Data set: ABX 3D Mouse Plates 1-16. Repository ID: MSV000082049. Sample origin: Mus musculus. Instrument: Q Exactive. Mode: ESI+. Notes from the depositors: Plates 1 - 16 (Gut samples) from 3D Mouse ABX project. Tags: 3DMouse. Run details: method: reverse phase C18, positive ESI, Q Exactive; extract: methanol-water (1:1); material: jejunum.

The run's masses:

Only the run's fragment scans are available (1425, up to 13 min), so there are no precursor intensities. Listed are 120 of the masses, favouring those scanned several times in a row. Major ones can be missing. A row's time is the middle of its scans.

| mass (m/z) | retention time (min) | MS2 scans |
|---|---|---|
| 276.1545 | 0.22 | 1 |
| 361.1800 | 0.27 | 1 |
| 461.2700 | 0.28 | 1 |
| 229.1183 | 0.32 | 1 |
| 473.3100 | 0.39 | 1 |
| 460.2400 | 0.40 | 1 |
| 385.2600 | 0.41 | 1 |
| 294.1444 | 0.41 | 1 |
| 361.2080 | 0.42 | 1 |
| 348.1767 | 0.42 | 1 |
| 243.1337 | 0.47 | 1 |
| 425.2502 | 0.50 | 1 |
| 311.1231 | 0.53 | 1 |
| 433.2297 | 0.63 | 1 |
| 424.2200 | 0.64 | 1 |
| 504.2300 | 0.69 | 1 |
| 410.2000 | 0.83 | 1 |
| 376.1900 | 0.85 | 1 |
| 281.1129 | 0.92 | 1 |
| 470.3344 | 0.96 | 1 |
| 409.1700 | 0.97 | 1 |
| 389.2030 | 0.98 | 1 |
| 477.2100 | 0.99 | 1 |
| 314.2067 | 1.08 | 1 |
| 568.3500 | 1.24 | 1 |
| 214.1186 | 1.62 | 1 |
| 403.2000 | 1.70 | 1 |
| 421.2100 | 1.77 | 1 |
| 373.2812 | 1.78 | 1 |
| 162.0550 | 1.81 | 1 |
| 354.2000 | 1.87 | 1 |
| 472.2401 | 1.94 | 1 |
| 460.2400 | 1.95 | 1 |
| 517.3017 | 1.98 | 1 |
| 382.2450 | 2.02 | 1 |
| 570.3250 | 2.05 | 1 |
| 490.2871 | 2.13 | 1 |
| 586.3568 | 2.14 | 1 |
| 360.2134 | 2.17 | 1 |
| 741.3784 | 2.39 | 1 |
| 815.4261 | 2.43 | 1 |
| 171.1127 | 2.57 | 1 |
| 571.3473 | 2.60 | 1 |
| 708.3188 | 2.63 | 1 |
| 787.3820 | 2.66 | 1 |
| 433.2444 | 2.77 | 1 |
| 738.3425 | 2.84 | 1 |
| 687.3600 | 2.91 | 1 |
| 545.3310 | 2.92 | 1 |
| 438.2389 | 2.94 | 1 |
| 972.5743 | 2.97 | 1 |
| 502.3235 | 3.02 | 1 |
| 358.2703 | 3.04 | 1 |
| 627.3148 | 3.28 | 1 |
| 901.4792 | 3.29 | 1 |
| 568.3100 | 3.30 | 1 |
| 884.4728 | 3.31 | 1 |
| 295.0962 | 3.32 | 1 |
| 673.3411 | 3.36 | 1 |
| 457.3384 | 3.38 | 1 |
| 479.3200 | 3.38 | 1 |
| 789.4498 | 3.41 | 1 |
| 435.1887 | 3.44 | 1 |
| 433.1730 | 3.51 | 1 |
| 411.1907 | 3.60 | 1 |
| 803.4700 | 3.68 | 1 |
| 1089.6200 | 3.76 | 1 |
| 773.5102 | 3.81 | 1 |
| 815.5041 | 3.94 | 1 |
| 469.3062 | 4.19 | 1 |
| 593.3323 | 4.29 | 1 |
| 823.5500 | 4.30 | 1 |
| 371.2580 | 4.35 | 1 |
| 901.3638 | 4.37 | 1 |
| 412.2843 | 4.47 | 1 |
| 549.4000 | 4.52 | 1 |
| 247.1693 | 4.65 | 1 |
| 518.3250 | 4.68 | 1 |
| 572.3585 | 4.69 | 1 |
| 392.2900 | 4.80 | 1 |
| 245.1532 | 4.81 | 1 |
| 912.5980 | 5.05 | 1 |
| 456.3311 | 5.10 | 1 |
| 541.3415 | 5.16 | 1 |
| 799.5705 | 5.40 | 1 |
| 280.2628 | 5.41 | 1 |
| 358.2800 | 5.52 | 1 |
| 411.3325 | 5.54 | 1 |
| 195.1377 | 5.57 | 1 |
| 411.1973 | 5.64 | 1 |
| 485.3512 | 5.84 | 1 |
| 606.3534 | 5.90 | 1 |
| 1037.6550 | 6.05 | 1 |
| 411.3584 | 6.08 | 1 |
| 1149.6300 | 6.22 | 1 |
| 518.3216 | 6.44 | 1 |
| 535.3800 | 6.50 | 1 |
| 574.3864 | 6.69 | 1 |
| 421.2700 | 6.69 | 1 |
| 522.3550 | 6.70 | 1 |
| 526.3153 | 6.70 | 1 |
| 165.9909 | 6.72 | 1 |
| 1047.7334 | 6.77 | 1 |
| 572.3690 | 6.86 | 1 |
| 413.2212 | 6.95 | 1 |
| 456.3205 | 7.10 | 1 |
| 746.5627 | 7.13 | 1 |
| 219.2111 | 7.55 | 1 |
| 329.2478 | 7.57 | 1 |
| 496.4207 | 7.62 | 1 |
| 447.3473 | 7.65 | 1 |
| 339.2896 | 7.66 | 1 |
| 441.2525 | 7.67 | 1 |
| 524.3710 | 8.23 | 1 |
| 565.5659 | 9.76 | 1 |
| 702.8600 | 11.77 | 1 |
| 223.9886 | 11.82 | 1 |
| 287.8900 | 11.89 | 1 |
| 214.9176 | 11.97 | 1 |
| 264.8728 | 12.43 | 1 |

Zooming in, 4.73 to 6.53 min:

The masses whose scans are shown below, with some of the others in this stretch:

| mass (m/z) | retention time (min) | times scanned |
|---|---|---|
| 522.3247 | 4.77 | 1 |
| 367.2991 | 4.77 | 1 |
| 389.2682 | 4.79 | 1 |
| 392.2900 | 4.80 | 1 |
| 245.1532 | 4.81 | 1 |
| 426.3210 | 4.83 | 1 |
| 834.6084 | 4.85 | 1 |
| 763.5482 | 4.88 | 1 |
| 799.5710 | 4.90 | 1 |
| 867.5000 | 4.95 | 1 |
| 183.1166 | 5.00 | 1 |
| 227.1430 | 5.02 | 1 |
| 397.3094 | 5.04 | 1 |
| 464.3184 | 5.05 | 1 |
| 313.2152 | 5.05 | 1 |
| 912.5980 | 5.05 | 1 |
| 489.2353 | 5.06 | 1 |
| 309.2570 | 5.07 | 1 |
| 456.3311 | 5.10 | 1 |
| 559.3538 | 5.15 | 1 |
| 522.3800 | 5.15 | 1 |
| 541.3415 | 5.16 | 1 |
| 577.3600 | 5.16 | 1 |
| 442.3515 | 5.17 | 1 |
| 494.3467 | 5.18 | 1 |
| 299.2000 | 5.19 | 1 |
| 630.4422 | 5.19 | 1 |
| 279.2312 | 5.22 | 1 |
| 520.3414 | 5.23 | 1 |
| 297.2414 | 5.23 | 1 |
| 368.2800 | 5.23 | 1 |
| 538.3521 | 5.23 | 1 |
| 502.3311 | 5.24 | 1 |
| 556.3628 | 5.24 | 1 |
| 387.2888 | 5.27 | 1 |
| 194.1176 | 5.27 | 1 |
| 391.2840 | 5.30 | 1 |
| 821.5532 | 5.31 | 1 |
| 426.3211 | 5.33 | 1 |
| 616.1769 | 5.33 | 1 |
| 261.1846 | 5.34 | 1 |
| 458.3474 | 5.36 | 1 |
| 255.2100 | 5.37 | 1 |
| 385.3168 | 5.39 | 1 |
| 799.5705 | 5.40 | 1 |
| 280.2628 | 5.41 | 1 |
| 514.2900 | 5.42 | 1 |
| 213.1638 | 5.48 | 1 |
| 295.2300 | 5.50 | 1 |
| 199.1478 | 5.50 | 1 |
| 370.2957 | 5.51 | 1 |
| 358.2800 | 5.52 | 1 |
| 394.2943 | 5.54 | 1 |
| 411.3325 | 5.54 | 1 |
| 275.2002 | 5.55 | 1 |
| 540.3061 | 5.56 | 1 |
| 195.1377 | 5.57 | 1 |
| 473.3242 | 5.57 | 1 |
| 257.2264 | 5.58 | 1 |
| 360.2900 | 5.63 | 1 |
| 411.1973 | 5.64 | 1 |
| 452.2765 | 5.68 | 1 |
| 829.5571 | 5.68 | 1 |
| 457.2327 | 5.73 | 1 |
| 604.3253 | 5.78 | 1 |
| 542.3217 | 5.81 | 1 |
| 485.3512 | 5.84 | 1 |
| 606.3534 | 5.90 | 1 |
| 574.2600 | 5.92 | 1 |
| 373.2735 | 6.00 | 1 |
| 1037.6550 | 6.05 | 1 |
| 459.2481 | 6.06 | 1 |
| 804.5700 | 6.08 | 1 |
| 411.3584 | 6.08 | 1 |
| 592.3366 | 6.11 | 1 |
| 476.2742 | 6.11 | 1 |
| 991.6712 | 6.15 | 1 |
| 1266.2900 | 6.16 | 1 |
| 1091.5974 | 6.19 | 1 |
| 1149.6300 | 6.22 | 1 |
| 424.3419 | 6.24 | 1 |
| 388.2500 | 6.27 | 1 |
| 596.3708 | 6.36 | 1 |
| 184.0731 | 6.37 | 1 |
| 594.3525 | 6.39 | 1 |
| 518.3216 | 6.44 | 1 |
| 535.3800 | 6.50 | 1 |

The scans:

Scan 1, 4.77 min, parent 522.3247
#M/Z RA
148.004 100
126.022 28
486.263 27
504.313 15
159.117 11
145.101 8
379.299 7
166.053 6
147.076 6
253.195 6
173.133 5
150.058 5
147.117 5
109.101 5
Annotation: Precursor loses H2O to 504.313. Fragments with one fitting formula: 173.133 C13H17+, 159.117 C12H15+, 147.076 C5H11N2O3+, 145.101 C11H13+.

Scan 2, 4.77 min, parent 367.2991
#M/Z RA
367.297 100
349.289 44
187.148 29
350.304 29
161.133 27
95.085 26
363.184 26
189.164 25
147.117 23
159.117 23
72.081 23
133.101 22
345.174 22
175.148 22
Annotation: The ion is C26H39O+.
Peaks: m/z 95.085 C7H11+; m/z 133.101 C10H13+; m/z 147.117 C11H15+; m/z 159.117 C12H15+; m/z 161.133 C12H17+; m/z 175.148 C13H19+; m/z 187.148 C14H19+; m/z 189.164 C14H21+; m/z 349.289 C26H37+ (loss of H2O); m/z 367.297 C26H39O+ (precursor)
Structure candidates for C26H42O3 [M+H-2H2O]+, most likely first: 11% CCC(=O)CCC(C)C1CCC2C3C(O)C=C4CC(O)CCC4(C)C3CCC12C (in silico); 5% CC12CCC(O)CC1=CCC1C2CCC2(C)C(CCCC3(O)CCOC3)CCC12; 3% C=CC(=O)CCC(C)C1CCC2C3CC(O)C4CC(O)CCC4(C)C3CCC12C (in silico); 81% something else

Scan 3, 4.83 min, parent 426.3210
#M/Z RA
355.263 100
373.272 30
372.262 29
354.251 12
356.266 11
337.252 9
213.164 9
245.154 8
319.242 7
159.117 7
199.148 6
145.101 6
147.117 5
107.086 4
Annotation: C24H40O5, [M+NH4]+: cholic acid or an isomer (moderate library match). C12(C)CCC(O)CC1CC(O)C1C2CC(O)C2(C)C(C(C)CCC(=O)O)CCC12.
Peaks: m/z 107.086 C8H11+; m/z 145.101 C11H13+; m/z 147.117 C11H15+; m/z 159.117 C12H15+; m/z 199.148 C15H19+; m/z 213.164 C16H21+; m/z 337.252 C24H33O+; m/z 355.263 C24H35O2+

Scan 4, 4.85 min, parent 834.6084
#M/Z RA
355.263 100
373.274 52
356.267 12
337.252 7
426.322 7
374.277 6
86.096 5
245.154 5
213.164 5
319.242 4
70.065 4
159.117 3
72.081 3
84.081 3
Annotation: Comes out with scan 3, and the two masses fit one molecule, C24H40O5, as [M+NH4]+ there and [2M+NH4]+ here. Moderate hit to cholic acid, CC(CCC(=O)O)C1CCC2C3C(O)CC4CC(O)CCC4(C)C3CC(O)C12C; C24H40O5 as [2M+NH4]+. The formula is firmer than the structure.
Peaks: m/z 213.164 C16H21+; m/z 245.154 C16H21O2+; m/z 319.242 C24H31+; m/z 337.252 C24H33O+; m/z 355.263 C24H35O2+; m/z 373.274 C24H37O3+; m/z 426.322 C24H44NO5+

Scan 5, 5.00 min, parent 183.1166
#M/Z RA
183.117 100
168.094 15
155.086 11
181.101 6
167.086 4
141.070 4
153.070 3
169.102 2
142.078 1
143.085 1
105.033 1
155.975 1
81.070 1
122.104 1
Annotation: The ion is C14H15+.
Peaks: m/z 81.070 C6H9+; m/z 141.070 C11H9+ (loss of C3H6); m/z 143.085 C11H11+ (loss of C3H4); m/z 153.070 C12H9+ (loss of C2H6); m/z 155.086 C12H11+ (loss of C2H4); m/z 167.086 C13H11+ (loss of CH4); m/z 168.094 C13H12+•; m/z 169.102 C13H13+ (loss of CH2); m/z 183.117 C14H15+ (precursor)

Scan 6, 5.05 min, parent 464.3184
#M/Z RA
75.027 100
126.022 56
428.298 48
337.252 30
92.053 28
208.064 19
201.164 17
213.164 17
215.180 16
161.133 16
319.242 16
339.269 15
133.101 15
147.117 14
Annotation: Ion formula probably C27H46NO3S+.
Peaks: m/z 75.027 C3H7S+; m/z 92.053 C3H10NS+; m/z 126.022 C2H8NO3S+; m/z 133.101 C10H13+; m/z 147.117 C11H15+; m/z 161.133 C12H17+; m/z 201.164 C15H21+; m/z 213.164 C16H21+; m/z 215.180 C16H23+; m/z 319.242 C24H31+; m/z 337.252 C24H33O+; m/z 339.269 C24H35O+; m/z 428.298 C27H42NOS+ (loss of 2 H2O)

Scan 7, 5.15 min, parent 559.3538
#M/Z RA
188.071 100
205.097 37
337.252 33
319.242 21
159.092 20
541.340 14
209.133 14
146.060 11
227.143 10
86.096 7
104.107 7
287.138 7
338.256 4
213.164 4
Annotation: The ion is C35H47N2O4+.
Peaks: m/z 86.096 C5H12N+; m/z 104.107 C5H14NO+; m/z 146.060 C9H8NO+; m/z 159.092 C10H11N2+; m/z 188.071 C11H10NO2+; m/z 205.097 C11H13N2O2+; m/z 209.133 C16H17+; m/z 227.143 C16H19O+; m/z 287.138 C16H19N2O3+; m/z 319.242 C24H31+; m/z 337.252 C24H33O+

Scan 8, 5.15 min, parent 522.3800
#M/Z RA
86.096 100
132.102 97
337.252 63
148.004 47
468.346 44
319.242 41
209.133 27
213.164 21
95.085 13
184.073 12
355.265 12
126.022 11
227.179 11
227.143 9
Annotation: Leucocholic acid, CC(C)CC(NC(=O)CCC(C)C1CCC2C3C(O)CC4CC(O)CCC4(C)C3CC(O)C12C)C(=O)O or a close isomer (C30H51NO6, [M+H]+).
Peaks: m/z 86.096 C5H12N+; m/z 95.085 C7H11+; m/z 132.102 C6H14NO2+; m/z 209.133 C16H17+; m/z 213.164 C16H21+; m/z 227.143 C16H19O+; m/z 227.179 C17H23+; m/z 468.346 C30H46NO3+ (loss of 3 H2O)
Structure candidates for C30H51NO6 [M+H]+, most likely first: 8% Leucocholic acid, CC(C)CC(NC(=O)CCC(C)C1CCC2C3C(O)CC4CC(O)CCC4(C)C3CC(O)C12C)C(=O)O; 6% Ile-CA, CCC(C)C(NC(=O)CCC(C)C1CCC2C3C(O)CC4CC(O)CCC4(C)C3CC(O)C12C)C(=O)O; 6% CC(CCC(=O)NCCCCCC(=O)O)C1CCC2C3C(O)CC4CC(O)CCC4(C)C3CC(O)C12C; 3% CCC(C)C(NC(=O)CCC(C)C1CCC2C3CC(O)C4CC(O)CCC4(C)C3CC(O)C12C)C(=O)O; 3% COC(=O)C(NC(=O)CCC(C)C1CCC2C3C(O)CC4CC(O)CCC4(C)C3CC(O)C12C)C(C)C; 74% something else

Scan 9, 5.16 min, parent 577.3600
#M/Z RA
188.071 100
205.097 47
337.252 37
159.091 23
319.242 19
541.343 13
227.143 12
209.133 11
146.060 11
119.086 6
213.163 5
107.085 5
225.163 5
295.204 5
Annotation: Trp-CA, CC(CCC(=O)NC(Cc1c[nH]c2ccccc12)C(=O)O)C1CCC2C3C(O)CC4CC(O)CCC4(C)C3CC(O)C12C or a close isomer (C35H50N2O6, [M+H-H2O]+). Class: Steroids and steroid derivatives.
Peaks: m/z 107.085 C8H11+; m/z 119.086 C9H11+; m/z 146.060 C9H8NO+; m/z 159.091 C10H11N2+; m/z 188.071 C11H10NO2+; m/z 205.097 C11H13N2O2+; m/z 209.133 C16H17+; m/z 213.163 C16H21+; m/z 225.163 C17H21+; m/z 227.143 C16H19O+; m/z 319.242 C24H31+; m/z 337.252 C24H33O+; m/z 541.343 C35H45N2O3+ (loss of 2 H2O)
Structure candidates, most likely first: 26% Trp-CA, CC(CCC(=O)NC(Cc1c[nH]c2ccccc12)C(=O)O)C1CCC2C3C(O)CC4CC(O)CCC4(C)C3CC(O)C12C as [M+H-H2O]+; 10% CC(CCC(=O)NC(Cc1c[nH]c2ccccc12)C(=O)O)C1CCC2C3C(=O)CC4CC(O)CCC4(C)C3CCC12C as [M+H]+; 3% CC(CCC(=O)NC(Cc1c[nH]c2ccccc12)C(=O)O)C1CCC2C3CCC4CC(=O)CCC4(C)C3CC(O)C12C as [M+H]+ (in silico); 61% something else

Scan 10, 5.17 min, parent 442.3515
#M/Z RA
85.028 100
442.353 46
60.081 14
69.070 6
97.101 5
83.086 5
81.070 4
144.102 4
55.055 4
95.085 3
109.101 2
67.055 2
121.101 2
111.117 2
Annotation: acylcarnitine; CAR 18:1;O; C25H47NO5; [M+H]+.
Peaks: m/z 60.081 C3H10N+; m/z 69.070 C5H9+; m/z 81.070 C6H9+; m/z 83.086 C6H11+; m/z 85.028 C4H5O2+; m/z 97.101 C7H13+; m/z 144.102 C7H14NO2+; m/z 442.353 C25H48NO5+ (precursor)

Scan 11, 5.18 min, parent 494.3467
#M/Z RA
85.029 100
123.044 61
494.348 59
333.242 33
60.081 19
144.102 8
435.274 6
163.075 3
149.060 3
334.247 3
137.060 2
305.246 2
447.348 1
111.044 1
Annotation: Lipid: CAR 21:4;O2 (C28H47NO6, [M+H]+).
Peaks: m/z 60.081 C3H10N+; m/z 85.029 C4H5O2+; m/z 123.044 C7H7O2+; m/z 144.102 C7H14NO2+; m/z 333.242 C21H33O3+; m/z 435.274 C25H39O6+ (loss of C3H9N); m/z 494.348 C28H48NO6+ (precursor)

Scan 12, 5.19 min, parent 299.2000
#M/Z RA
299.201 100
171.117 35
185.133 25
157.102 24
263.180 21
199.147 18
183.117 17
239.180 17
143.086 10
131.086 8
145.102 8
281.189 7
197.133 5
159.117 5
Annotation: The ion is C20H27O2+.
Peaks: m/z 131.086 C10H11+; m/z 143.086 C11H11+; m/z 145.102 C11H13+; m/z 157.102 C12H13+; m/z 159.117 C12H15+; m/z 171.117 C13H15+; m/z 183.117 C14H15+; m/z 185.133 C14H17+; m/z 197.133 C15H17+; m/z 199.147 C15H19+; m/z 239.180 C18H23+ (loss of C2H4O2); m/z 263.180 C20H23+ (loss of 2 H2O); m/z 281.189 C20H25O+ (loss of H2O); m/z 299.201 C20H27O2+ (precursor)

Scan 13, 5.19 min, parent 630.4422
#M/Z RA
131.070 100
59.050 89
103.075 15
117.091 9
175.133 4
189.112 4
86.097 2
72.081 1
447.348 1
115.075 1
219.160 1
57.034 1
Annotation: C30H64NO12+; most likely C30H60O12 as [M+NH4]+. No structure assigned.
Peaks: m/z 59.050 C3H7O+; m/z 103.075 C5H11O2+; m/z 117.091 C6H13O2+; m/z 131.070 C6H11O3+; m/z 175.133 C9H19O3+
Structure candidates for C30H60O12 [M+NH4]+, most likely first: 11% CC(O)COC(C)COC(C)COC(C)COC(C)COC(C)COC(C)COC(C)COC(C)COC(C)C(=O)O (in silico); 4% CC(O)COC(C)COC(C)COC(C)COC(C)COC(C)COC(C)COC(C)COC(C)COCCC(=O)O; 85% something else

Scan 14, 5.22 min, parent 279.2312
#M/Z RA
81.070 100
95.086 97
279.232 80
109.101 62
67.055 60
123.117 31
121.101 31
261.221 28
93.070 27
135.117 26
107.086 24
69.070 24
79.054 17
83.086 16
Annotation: The ion is C18H31O2+. Class: Fatty Acyls.
Peaks: m/z 67.055 C5H7+; m/z 69.070 C5H9+; m/z 79.054 C6H7+; m/z 81.070 C6H9+; m/z 83.086 C6H11+; m/z 93.070 C7H9+; m/z 95.086 C7H11+; m/z 107.086 C8H11+; m/z 109.101 C8H13+; m/z 121.101 C9H13+; m/z 123.117 C9H15+; m/z 135.117 C10H15+; m/z 261.221 C18H29O+ (loss of H2O); m/z 279.232 C18H31O2+ (precursor)

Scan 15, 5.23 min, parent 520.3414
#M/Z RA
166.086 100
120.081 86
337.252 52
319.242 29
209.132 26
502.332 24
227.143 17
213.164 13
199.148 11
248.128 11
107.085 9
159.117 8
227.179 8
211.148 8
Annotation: C33H49NO6, seen as [M+H-2H2O]+. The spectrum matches Phe-CA, c1ccccc1CC(NC(=O)CCC(C)C1CCC2C3C(O)CC4CC(O)CCC4(C)C3CC(O)C12C)C(=O)O (MSI level 2). The isomer Phe-gMCA (CC(CCC(=O)NC(Cc1ccccc1)C(=O)O)C1CCC2C3C(O)C(O)C4CC(O)CCC4(C)C3CCC12C) fits about as well.
Peaks: m/z 107.085 C8H11+; m/z 120.081 C8H10N+; m/z 159.117 C12H15+; m/z 166.086 C9H12NO2+; m/z 199.148 C15H19+; m/z 209.132 C16H17+; m/z 211.148 C16H19+; m/z 213.164 C16H21+; m/z 227.143 C16H19O+; m/z 227.179 C17H23+; m/z 248.128 C14H18NO3+; m/z 319.242 C24H31+; m/z 337.252 C24H33O+; m/z 502.332 C33H44NO3+ (loss of H2O)

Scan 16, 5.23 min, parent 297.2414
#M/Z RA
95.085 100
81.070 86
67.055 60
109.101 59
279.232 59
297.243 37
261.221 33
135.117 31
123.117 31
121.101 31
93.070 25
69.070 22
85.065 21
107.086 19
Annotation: Tentatively the lipid FA 18:1;O2 (C18H34O4, [M+H-H2O]+).
Peaks: m/z 67.055 C5H7+; m/z 69.070 C5H9+; m/z 81.070 C6H9+; m/z 85.065 C5H9O+; m/z 93.070 C7H9+; m/z 95.085 C7H11+; m/z 107.086 C8H11+; m/z 109.101 C8H13+; m/z 121.101 C9H13+; m/z 123.117 C9H15+; m/z 135.117 C10H15+; m/z 261.221 C18H29O+ (loss of 2 H2O); m/z 279.232 C18H31O2+ (loss of H2O); m/z 297.243 C18H33O3+ (precursor)

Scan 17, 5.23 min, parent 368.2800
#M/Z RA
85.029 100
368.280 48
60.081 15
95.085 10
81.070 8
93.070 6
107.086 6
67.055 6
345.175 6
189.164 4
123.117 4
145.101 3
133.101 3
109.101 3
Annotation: The ion is C21H38NO4+. Class: Fatty Acyls.
Peaks: m/z 60.081 C3H10N+; m/z 67.055 C5H7+; m/z 81.070 C6H9+; m/z 85.029 C4H5O2+; m/z 93.070 C7H9+; m/z 95.085 C7H11+; m/z 107.086 C8H11+; m/z 368.280 C21H38NO4+ (precursor)

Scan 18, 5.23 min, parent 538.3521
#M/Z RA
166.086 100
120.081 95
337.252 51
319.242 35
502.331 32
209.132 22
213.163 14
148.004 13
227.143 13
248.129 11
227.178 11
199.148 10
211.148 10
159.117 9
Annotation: Comes out with scan 15, and the two masses fit one molecule, C33H49NO6, as [M+H-2H2O]+ there and [M+H-H2O]+ here. That would make the ion C33H48NO5+.
Peaks: m/z 120.081 C8H10N+; m/z 159.117 C12H15+; m/z 166.086 C9H12NO2+; m/z 199.148 C15H19+; m/z 209.132 C16H17+; m/z 211.148 C16H19+; m/z 213.163 C16H21+; m/z 227.143 C16H19O+; m/z 248.129 C14H18NO3+; m/z 319.242 C24H31+; m/z 337.252 C24H33O+; m/z 502.331 C33H44NO3+ (loss of 2 H2O)

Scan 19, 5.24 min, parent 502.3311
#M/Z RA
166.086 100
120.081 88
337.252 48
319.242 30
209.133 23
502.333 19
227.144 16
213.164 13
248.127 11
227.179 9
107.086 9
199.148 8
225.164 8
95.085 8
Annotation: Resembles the [M+H-2H2O]+ spectrum of Phe-DCA (CC(CCC(=O)NC(Cc1ccccc1)C(=O)O)C1CCC2C3CCC4CC(O)CCC4(C)C3CC(O)C12C, m/z 504.3472); the precursor differs by -H2. Ion formula C33H44NO3+. Treat the relationship as a lead only.
Peaks: m/z 95.085 C7H11+; m/z 107.086 C8H11+; m/z 120.081 C8H10N+; m/z 166.086 C9H12NO2+; m/z 199.148 C15H19+; m/z 209.133 C16H17+; m/z 213.164 C16H21+; m/z 225.164 C17H21+; m/z 227.144 C16H19O+; m/z 227.179 C17H23+; m/z 248.127 C14H18NO3+; m/z 319.242 C24H31+; m/z 337.252 C24H33O+; m/z 502.333 C33H44NO3+ (precursor)

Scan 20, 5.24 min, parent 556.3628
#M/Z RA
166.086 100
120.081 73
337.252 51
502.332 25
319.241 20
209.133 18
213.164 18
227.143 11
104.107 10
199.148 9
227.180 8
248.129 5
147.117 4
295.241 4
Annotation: Comes out with scan 15, and the two masses fit one molecule, C33H49NO6, as [M+H-2H2O]+ there and [M+H]+ here. [M+H]+, C33H49NO6, CC(CCC(=O)NC(Cc1ccccc1)C(=O)O)C1CCC2C3C(O)CC4CC(O)CCC4(C)C3CC(O)C12C, Phe-CA [level 2] The spectrum does not separate it from Phe-gMCA (CC(CCC(=O)NC(Cc1ccccc1)C(=O)O)C1CCC2C3C(O)C(O)C4CC(O)CCC4(C)C3CCC12C).
Peaks: m/z 120.081 C8H10N+; m/z 147.117 C11H15+; m/z 166.086 C9H12NO2+; m/z 199.148 C15H19+; m/z 209.133 C16H17+; m/z 213.164 C16H21+; m/z 227.143 C16H19O+; m/z 227.180 C17H23+; m/z 248.129 C14H18NO3+; m/z 295.241 C22H31+; m/z 319.241 C24H31+; m/z 337.252 C24H33O+; m/z 502.332 C33H44NO3+ (loss of 3 H2O)

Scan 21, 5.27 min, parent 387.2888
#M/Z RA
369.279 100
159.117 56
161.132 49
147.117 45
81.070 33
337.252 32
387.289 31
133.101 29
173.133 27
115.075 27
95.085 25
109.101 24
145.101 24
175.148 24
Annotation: The ion is C25H39O3+. Class: Steroids and steroid derivatives.
Peaks: m/z 81.070 C6H9+; m/z 95.085 C7H11+; m/z 109.101 C8H13+; m/z 115.075 C6H11O2+; m/z 133.101 C10H13+; m/z 145.101 C11H13+; m/z 147.117 C11H15+; m/z 159.117 C12H15+; m/z 161.132 C12H17+; m/z 173.133 C13H17+; m/z 175.148 C13H19+; m/z 337.252 C24H33O+; m/z 369.279 C25H37O2+ (loss of H2O); m/z 387.289 C25H39O3+ (precursor)

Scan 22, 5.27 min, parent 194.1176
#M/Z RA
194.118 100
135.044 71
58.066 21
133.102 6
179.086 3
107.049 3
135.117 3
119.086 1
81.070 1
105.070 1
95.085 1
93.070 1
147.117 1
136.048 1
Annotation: The ion is C11H16NO2+.
Peaks: m/z 58.066 C3H8N+; m/z 133.102 C10H13+ (loss of CH3NO2); m/z 135.044 C8H7O2+ (loss of C3H9N); m/z 194.118 C11H16NO2+ (precursor)

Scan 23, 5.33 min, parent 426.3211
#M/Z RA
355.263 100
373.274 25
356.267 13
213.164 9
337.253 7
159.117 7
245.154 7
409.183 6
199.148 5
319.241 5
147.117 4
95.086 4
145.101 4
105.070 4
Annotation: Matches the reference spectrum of cholic acid. Formula C24H40O5, ion [M+NH4]+, structure CC(CCC(=O)O)C1CCC2C3C(O)CC4CC(O)CCC4(C)C3CC(O)C12C.
Peaks: m/z 95.086 C7H11+; m/z 105.070 C8H9+; m/z 145.101 C11H13+; m/z 147.117 C11H15+; m/z 159.117 C12H15+; m/z 199.148 C15H19+; m/z 213.164 C16H21+; m/z 337.253 C24H33O+; m/z 355.263 C24H35O2+; m/z 373.274 C24H37O3+ (loss of 2 H2O + NH3)

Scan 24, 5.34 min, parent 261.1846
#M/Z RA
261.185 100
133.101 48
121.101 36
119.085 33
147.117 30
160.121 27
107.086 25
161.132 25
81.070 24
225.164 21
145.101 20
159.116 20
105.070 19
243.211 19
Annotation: The ion is C17H25O2+.
Peaks: m/z 81.070 C6H9+; m/z 105.070 C8H9+; m/z 107.086 C8H11+; m/z 119.085 C9H11+; m/z 121.101 C9H13+; m/z 133.101 C10H13+; m/z 145.101 C11H13+; m/z 147.117 C11H15+; m/z 159.116 C12H15+; m/z 161.132 C12H17+; m/z 225.164 C17H21+ (loss of 2 H2O); m/z 261.185 C17H25O2+ (precursor)

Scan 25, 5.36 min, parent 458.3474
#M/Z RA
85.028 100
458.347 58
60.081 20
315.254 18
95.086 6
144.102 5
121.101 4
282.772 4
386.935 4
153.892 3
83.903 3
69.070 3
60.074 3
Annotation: Level 3: CAR 18:1;O2 | C25H47NO6 | [M+H]+. The places of the oxygens and of any double bond are not determined.
Peaks: m/z 60.081 C3H10N+; m/z 85.028 C4H5O2+; m/z 95.086 C7H11+; m/z 121.101 C9H13+; m/z 144.102 C7H14NO2+; m/z 315.254 C18H35O4+; m/z 458.347 C25H48NO6+ (precursor)

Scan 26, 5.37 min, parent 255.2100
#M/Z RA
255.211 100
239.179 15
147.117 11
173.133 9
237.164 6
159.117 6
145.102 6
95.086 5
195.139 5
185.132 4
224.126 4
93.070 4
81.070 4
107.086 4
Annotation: Ion formula probably C19H27+.
Peaks: m/z 81.070 C6H9+; m/z 93.070 C7H9+; m/z 95.086 C7H11+; m/z 107.086 C8H11+; m/z 145.102 C11H13+; m/z 147.117 C11H15+; m/z 159.117 C12H15+ (loss of C7H12); m/z 173.133 C13H17+ (loss of C6H10); m/z 185.132 C14H17+ (loss of C5H10); m/z 239.179 C18H23+ (loss of CH4); m/z 255.211 C19H27+ (precursor)

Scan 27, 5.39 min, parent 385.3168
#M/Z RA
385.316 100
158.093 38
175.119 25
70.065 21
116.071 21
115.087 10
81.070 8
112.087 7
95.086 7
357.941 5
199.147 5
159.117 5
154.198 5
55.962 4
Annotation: Tentative: C14:0 N-Acyl Arginine (C20H40N4O3, [M+H]+), CCCCCCCCCCCCCC(=O)NC(CCCN=C(N)N)C(=O)O, or a close isomer. The spectrum does not place double bonds or branches.
Peaks: m/z 70.065 C4H8N+; m/z 95.086 C7H11+; m/z 112.087 C5H10N3+; m/z 115.087 C5H11N2O+; m/z 116.071 C5H10NO2+; m/z 158.093 C6H12N3O2+; m/z 175.119 C6H15N4O2+; m/z 385.316 C20H41N4O3+ (precursor)

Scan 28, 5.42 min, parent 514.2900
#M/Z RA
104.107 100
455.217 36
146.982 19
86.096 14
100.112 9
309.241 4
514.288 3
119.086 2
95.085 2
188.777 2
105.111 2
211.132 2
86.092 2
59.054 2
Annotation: [M+Na]+ of LPC 16:2, C24H46NO7P.
Peaks: m/z 86.096 C5H12N+; m/z 100.112 C6H14N+; m/z 104.107 C5H14NO+; m/z 146.982 C2H5NaO4P+; m/z 455.217 C21H37NaO7P+ (loss of C3H9N); m/z 514.288 C24H46NNaO7P+ (precursor)

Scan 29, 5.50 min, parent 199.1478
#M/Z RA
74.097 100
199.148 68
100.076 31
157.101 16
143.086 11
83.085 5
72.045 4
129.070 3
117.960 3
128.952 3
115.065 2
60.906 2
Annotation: The ion is C15H19+. A better scan would help confirm this. Much of the strong signal is not assigned to this ion.

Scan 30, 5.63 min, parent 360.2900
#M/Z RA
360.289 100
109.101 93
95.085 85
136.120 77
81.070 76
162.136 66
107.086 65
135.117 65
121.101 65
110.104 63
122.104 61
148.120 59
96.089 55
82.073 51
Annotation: Fragments with one fitting formula: 135.117 C10H15+, 121.101 C9H13+, 109.101 C8H13+, 107.086 C8H11+, 95.085 C7H11+, 81.070 C6H9+.

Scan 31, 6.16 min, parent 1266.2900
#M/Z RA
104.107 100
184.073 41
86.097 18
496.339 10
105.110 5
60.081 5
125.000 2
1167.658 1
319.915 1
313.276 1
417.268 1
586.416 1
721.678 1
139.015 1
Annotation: Fragments with one fitting formula: 104.107 C5H14NO+, 86.097 C5H12N+.

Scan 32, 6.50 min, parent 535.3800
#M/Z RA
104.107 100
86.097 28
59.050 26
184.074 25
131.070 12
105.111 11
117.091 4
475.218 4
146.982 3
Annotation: Fragments with one fitting formula: 131.070 C6H11O3+, 104.107 C5H14NO+, 86.097 C5H12N+, 59.050 C3H7O+.

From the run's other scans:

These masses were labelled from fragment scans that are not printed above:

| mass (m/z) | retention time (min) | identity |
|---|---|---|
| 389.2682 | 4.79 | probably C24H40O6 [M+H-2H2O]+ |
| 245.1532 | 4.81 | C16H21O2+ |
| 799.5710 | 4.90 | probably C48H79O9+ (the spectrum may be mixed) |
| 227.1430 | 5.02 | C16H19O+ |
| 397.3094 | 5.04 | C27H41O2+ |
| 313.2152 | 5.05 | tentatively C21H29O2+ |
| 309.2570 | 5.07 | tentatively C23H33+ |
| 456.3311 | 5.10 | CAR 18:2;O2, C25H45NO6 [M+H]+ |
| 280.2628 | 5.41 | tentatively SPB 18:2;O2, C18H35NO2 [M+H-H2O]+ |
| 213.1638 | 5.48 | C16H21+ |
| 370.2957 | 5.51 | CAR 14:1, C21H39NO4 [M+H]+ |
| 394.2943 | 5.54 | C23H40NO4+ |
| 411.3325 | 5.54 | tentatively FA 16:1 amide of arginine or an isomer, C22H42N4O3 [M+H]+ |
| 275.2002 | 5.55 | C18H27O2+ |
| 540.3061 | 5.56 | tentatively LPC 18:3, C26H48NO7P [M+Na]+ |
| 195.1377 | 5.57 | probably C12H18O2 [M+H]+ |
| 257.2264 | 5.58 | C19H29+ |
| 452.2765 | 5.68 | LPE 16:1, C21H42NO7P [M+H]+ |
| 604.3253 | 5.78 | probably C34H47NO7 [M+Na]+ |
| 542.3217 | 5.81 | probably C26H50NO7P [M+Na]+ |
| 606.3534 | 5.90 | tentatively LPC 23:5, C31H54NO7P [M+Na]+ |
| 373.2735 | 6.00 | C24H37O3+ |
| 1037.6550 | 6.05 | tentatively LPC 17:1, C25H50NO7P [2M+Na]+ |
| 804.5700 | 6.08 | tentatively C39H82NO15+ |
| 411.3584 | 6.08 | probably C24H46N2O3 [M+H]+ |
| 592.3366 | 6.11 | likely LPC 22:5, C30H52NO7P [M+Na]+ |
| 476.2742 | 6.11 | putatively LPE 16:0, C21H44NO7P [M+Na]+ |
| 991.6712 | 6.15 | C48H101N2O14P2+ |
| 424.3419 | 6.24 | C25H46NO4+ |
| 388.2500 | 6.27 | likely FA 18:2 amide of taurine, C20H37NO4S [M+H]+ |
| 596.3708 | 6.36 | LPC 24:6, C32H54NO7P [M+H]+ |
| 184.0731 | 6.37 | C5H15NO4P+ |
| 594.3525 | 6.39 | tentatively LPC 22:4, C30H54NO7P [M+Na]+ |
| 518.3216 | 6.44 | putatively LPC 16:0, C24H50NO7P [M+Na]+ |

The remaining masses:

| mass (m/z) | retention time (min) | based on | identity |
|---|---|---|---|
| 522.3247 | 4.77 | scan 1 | unassigned |
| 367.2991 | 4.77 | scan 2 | C26H39O+ |
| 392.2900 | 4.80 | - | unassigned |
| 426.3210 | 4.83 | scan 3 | tentatively cholic acid or an isomer, C24H40O5 [M+NH4]+ |
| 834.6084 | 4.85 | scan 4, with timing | probably [2M+NH4]+ of the molecule that gives 426.3210 (tentatively cholic acid or an isomer) |
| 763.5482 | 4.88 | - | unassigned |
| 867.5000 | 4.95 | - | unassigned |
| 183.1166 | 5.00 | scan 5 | C14H15+ |
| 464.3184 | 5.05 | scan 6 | tentatively C27H46NO3S+ |
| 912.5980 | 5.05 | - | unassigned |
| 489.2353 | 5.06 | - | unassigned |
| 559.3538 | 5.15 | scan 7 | C35H47N2O4+ |
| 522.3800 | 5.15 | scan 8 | Leucocholic acid or an isomer, C30H51NO6 [M+H]+ |
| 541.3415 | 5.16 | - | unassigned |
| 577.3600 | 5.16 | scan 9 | Trp-CA or an isomer, C35H50N2O6 [M+H-H2O]+ |
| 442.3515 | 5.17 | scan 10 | CAR 18:1;O, C25H47NO5 [M+H]+ |
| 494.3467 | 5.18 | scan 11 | CAR 21:4;O2, C28H47NO6 [M+H]+ |
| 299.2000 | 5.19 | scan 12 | C20H27O2+ |
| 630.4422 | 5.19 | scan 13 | probably C30H60O12 [M+NH4]+ |
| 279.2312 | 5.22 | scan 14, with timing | probably [M+H-2H2O]+ of the molecule that gives 297.2414 (tentatively FA 18:1;O2) |
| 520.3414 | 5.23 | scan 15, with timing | probably [M+H-2H2O]+ of the molecule that gives 556.3628 (putatively Phe-CA or an isomer) |
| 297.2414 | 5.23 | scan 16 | tentatively FA 18:1;O2, C18H34O4 [M+H-H2O]+ |
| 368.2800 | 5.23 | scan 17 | C21H38NO4+ |
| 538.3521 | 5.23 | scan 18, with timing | probably [M+H-H2O]+ of the molecule that gives 556.3628 (putatively Phe-CA or an isomer) |
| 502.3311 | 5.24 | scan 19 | C33H44NO3+ |
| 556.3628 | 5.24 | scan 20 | putatively Phe-CA or an isomer, C33H49NO6 [M+H]+ |
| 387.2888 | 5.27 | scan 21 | C25H39O3+ |
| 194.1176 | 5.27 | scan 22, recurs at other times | C11H16NO2+ (perhaps background, or a peak's tail) |
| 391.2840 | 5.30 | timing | probably [M+H-H2O]+ of the molecule that gives 426.3211 (putatively cholic acid) |
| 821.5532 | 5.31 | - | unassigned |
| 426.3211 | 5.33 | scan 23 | putatively cholic acid, C24H40O5 [M+NH4]+ |
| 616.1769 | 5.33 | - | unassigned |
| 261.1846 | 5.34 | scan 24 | C17H25O2+ |
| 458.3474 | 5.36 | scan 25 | CAR 18:1;O2, C25H47NO6 [M+H]+ |
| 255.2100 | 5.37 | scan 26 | tentatively C19H27+ |
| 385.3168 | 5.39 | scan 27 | tentatively C14:0 N-Acyl Arginine or an isomer, C20H40N4O3 [M+H]+ |
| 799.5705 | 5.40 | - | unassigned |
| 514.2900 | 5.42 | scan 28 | LPC 16:2, C24H46NO7P [M+Na]+ |
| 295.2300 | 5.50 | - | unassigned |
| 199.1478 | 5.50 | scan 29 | probably C15H19+ (the spectrum may be mixed) |
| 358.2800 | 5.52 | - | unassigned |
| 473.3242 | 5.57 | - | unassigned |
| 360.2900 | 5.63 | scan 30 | unassigned |
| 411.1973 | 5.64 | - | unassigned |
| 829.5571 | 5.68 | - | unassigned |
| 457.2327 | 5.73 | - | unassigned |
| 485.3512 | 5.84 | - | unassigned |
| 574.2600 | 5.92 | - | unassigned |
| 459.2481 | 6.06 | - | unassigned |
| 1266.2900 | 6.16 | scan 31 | unassigned |
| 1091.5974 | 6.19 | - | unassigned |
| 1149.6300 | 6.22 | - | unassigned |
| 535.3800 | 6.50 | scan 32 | unassigned |

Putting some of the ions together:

- At 4.83 min, 2 masses probably come from one molecule, tentatively cholic acid or an isomer (C24H40O5): 426.3210 [M+NH4]+ and 834.6084 [2M+NH4]+.
- At 5.23 min, 2 masses probably come from one molecule, tentatively FA 18:1;O2 (C18H34O4): 297.2414 [M+H-H2O]+ and 279.2312 [M+H-2H2O]+.
- At 5.24 min, 3 masses probably come from one molecule, putatively Phe-CA or an isomer (C33H49NO6): 556.3628 [M+H]+, 538.3521 [M+H-H2O]+ and 520.3414 [M+H-2H2O]+.
- At 5.33 min, 2 masses probably come from one molecule, putatively cholic acid (C24H40O5): 426.3211 [M+NH4]+ and 391.2840 [M+H-H2O]+.